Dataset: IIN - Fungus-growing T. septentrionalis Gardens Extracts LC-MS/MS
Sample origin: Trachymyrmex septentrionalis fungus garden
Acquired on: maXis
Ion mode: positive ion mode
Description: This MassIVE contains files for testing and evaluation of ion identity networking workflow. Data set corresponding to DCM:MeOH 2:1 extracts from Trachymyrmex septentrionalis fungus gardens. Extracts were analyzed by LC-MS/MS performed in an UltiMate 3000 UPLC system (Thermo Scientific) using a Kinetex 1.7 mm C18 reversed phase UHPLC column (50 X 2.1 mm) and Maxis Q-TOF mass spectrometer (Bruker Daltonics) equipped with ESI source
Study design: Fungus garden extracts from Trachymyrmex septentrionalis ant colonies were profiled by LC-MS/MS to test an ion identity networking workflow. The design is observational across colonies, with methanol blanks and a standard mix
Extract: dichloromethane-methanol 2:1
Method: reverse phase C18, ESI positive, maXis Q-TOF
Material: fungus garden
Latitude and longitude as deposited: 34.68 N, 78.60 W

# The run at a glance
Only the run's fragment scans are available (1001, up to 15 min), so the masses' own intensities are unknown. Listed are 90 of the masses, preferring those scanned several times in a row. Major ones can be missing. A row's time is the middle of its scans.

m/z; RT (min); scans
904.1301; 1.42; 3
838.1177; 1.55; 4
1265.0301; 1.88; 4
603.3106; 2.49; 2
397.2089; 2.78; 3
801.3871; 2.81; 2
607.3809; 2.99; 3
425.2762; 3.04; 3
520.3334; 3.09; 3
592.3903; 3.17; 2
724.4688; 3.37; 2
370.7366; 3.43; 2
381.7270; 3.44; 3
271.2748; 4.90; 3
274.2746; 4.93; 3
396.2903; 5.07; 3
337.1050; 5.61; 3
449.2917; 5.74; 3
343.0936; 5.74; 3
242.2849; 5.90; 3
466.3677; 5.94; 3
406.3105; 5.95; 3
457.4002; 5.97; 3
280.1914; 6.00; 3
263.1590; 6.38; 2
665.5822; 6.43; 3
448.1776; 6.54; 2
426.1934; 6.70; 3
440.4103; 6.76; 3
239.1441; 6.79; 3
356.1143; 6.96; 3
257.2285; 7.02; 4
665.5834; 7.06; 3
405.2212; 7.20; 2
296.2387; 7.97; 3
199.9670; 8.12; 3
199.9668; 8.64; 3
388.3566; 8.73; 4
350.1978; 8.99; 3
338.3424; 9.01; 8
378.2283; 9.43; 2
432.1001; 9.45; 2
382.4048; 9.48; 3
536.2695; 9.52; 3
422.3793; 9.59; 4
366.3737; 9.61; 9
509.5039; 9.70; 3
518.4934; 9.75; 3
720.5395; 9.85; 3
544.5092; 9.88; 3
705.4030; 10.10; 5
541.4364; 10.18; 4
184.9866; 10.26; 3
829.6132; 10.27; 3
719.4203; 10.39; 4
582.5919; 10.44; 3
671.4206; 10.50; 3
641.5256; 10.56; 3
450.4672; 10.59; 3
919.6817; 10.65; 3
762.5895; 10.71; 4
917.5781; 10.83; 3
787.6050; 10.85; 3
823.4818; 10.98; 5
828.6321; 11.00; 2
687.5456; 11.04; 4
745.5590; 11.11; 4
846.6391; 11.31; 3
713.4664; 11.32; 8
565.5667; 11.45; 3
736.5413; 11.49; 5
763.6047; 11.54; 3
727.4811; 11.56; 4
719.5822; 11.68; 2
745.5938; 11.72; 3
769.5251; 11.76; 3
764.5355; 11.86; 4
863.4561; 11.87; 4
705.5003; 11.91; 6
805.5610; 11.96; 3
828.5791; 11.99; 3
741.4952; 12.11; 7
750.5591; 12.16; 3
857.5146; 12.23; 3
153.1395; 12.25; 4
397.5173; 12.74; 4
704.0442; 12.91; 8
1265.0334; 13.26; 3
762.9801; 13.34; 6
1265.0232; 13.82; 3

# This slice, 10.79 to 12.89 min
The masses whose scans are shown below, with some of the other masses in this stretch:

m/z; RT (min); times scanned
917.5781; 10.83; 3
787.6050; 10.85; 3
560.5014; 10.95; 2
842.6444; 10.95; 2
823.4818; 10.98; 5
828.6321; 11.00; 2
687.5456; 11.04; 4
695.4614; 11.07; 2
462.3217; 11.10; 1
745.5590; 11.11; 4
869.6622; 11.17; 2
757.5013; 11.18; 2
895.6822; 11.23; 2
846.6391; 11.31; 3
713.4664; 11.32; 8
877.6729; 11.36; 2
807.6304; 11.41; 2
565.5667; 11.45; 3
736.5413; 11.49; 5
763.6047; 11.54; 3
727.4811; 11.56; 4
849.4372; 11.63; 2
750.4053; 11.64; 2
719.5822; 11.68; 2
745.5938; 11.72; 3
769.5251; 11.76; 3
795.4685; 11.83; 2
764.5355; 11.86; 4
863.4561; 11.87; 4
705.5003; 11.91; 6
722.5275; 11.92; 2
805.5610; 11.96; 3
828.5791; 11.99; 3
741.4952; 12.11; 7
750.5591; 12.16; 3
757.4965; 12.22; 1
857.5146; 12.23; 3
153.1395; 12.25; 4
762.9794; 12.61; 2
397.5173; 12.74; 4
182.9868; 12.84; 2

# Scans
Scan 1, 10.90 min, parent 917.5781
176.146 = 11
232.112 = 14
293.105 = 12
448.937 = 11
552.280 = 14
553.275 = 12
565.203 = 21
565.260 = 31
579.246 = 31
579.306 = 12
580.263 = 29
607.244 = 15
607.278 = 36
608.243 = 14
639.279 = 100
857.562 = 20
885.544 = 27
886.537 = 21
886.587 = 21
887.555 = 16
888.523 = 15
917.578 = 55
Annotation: Precursor loses CH5N to 886.537, C2H4O2 to 857.562. No confident formula. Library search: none.

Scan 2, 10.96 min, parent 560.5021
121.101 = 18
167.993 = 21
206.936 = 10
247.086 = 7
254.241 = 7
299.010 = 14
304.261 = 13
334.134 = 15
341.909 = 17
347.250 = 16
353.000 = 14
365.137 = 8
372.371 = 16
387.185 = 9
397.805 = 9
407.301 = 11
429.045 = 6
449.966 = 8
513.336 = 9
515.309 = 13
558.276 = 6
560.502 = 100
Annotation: Composition C34H67NNaO3+; not identified further. This ion alone may not settle the call.

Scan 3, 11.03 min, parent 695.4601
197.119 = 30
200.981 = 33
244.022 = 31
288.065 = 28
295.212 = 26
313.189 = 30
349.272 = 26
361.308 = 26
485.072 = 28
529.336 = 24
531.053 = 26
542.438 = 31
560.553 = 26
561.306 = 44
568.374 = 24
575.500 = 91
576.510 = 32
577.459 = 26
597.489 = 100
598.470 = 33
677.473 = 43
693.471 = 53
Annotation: Tentative composition C37H69NaO8P+.

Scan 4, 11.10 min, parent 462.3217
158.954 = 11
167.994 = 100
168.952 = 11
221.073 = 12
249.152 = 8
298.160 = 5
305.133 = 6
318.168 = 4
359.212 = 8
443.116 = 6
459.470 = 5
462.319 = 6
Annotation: Ranked ion formulas (unconfirmed): C27H44NO5+ 0.28. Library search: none.

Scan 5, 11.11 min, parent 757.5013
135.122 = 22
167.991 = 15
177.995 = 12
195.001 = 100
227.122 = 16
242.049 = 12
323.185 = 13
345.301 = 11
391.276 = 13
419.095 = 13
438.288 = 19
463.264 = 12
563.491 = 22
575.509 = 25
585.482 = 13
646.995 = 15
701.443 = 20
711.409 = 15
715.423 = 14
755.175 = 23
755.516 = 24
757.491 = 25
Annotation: Precursor loses C4H8 to 701.443. No confident formula. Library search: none.

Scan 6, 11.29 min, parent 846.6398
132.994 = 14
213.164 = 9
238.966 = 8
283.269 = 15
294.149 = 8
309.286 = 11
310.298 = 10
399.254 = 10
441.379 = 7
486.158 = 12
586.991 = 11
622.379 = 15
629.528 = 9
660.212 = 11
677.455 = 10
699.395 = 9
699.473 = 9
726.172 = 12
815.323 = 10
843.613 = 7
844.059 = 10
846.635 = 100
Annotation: No confident formula. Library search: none.

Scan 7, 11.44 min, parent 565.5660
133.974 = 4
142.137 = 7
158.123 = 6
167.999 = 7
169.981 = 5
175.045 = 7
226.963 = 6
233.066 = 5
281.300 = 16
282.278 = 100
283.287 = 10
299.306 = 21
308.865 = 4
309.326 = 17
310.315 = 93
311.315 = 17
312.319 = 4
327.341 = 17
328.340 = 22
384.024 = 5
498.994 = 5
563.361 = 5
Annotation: Tentative composition C36H73N2O2+.

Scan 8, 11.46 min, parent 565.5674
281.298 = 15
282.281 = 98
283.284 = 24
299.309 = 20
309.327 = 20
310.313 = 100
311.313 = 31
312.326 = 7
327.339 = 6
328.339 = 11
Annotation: Likely N-[2-(hexadecanoylamino)ethyl]octadecanamide, CCCCCCCCCCCCCCCCCC(=O)NCCNC(=O)CCCCCCCCCCCCCCC or a close isomer (C36H72N2O2, [M+H]+). Confidence 0.74. Class: Fatty Acyls. A better scan would help confirm this.
Fragment ions: 282.281 C18H36NO+; 309.327 C20H41N2+; 310.313 C20H40NO+; 312.326 C20H42NO+; 327.339 C20H43N2O+

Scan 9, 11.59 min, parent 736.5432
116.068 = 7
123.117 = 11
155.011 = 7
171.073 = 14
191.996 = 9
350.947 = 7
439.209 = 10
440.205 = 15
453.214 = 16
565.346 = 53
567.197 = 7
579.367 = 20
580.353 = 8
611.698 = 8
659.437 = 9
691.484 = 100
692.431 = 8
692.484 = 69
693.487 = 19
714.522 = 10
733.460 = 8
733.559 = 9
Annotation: Precursor loses C2H7N to 691.484. Fragments with one fitting formula: 123.117 C9H15+. Ranked ion formulas (unconfirmed): C39H79NO9P+ 0.18. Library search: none.

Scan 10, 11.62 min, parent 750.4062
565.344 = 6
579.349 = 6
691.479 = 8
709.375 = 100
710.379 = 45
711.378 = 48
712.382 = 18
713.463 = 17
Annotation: Ranked ion formulas (unconfirmed): C39H60NO13+ 0.18. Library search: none.

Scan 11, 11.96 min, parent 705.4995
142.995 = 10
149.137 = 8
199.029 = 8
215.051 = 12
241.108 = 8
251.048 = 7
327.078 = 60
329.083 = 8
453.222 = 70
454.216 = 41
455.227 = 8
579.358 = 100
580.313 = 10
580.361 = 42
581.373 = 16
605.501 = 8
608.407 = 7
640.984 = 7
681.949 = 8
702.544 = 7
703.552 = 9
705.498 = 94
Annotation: Tentative composition C45H70O4P+. Confidence 0.64.
Chance of each structure for C45H69O4P [M+H]+: tris(4-nonylphenyl) phosphate, CCCCCCCCCc1ccc(OP(=O)(Oc2ccc(CCCCCCCCC)cc2)Oc2ccc(CCCCCCCCC)cc2)cc1 7%; tris(2-nonylphenyl) phosphate, CCCCCCCCCc1ccccc1OP(=O)(Oc1ccccc1CCCCCCCCC)Oc1ccccc1CCCCCCCCC 4%; none of these 89%
Fragment ions: 453.222 C27H34O4P+; 579.358 C36H52O4P+; 581.373 C36H54O4P+; 705.498 precursor

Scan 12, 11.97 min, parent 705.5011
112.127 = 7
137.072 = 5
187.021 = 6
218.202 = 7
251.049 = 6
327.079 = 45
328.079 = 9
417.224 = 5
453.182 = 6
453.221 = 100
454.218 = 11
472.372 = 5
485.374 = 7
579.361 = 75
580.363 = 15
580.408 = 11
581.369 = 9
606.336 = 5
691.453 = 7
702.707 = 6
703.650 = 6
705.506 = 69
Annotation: Tentative composition C45H70O4P+. Confidence 0.64.
Chance of each structure for C45H69O4P [M+H]+: tris(4-nonylphenyl) phosphate, CCCCCCCCCc1ccc(OP(=O)(Oc2ccc(CCCCCCCCC)cc2)Oc2ccc(CCCCCCCCC)cc2)cc1 7%; tris(2-nonylphenyl) phosphate, CCCCCCCCCc1ccccc1OP(=O)(Oc1ccccc1CCCCCCCCC)Oc1ccccc1CCCCCCCCC 4%; none of these 89%
Fragment ions: 453.221 C27H34O4P+; 579.361 C36H52O4P+; 705.506 precursor

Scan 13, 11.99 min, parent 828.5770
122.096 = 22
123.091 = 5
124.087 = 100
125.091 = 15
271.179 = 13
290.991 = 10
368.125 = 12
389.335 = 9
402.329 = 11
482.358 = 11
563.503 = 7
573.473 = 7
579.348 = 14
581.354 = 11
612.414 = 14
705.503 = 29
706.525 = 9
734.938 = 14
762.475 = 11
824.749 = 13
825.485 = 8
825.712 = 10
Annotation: Fragments with one fitting formula: 123.091 C7H11N2+, 122.096 C8H12N+. No confident formula. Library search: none.

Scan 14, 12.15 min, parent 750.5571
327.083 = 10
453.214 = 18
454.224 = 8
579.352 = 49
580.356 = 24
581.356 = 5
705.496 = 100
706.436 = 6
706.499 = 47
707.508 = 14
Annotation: Precursor loses C2H7N to 705.496. Ranked ion formulas (unconfirmed): C40H81NO9P+ 0.11. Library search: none.

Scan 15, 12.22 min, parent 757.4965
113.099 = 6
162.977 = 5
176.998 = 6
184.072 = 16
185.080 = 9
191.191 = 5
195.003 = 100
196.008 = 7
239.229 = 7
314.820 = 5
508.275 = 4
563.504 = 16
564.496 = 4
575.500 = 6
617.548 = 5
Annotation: Tentative composition C39H75NaO10P+.
Fragment ions: 162.977 C2H5NaO5P+; 185.080 C9H13O4+; 195.003 C3H9NaO6P+; 617.548 C38H74NaO4+

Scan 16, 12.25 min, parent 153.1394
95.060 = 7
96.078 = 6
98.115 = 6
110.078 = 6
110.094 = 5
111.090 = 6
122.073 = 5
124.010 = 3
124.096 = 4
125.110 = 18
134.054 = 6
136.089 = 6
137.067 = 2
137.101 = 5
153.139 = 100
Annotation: Composition C9H17N2+; not identified further. A better scan would help confirm this.

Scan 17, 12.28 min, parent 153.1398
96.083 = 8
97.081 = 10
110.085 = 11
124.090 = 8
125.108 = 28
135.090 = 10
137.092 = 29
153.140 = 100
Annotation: Tentative composition C9H17N2+. A better scan would help confirm this.

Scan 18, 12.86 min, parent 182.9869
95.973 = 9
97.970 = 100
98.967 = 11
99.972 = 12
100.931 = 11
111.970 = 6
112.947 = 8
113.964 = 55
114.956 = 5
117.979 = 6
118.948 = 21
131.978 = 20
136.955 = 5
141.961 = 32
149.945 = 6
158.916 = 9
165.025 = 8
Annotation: Likely inorganic or metal-containing ion. Confidence 0.80.

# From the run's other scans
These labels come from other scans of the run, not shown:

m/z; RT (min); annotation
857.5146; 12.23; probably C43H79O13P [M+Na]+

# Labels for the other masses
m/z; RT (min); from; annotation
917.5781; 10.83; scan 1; no label
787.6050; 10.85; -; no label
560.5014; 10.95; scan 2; probably C34H67NNaO3+
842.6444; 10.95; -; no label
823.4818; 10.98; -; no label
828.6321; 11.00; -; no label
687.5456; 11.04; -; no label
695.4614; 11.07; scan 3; tentatively C37H69NaO8P+
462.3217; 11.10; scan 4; no label
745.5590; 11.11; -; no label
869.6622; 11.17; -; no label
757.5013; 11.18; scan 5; no label
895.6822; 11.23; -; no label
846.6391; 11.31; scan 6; no label
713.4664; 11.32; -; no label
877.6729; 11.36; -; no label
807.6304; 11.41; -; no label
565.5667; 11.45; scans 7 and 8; likely N-[2-(hexadecanoylamino)ethyl]octadecanamide or an isomer, C36H72N2O2 [M+H]+, usually a lab contaminant
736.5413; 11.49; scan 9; no label
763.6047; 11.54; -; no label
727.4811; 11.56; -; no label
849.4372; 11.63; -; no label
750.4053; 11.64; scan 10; no label
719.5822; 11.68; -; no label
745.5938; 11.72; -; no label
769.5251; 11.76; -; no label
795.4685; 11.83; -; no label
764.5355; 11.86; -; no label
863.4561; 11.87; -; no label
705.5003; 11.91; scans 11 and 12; tentatively C45H70O4P+
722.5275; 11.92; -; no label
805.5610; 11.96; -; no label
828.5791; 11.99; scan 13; no label
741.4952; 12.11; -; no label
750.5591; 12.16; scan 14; no label
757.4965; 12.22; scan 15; tentatively C39H75NaO10P+
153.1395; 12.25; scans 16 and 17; probably C9H17N2+
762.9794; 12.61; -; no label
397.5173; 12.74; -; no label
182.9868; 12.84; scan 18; probably an inorganic or metal-containing ion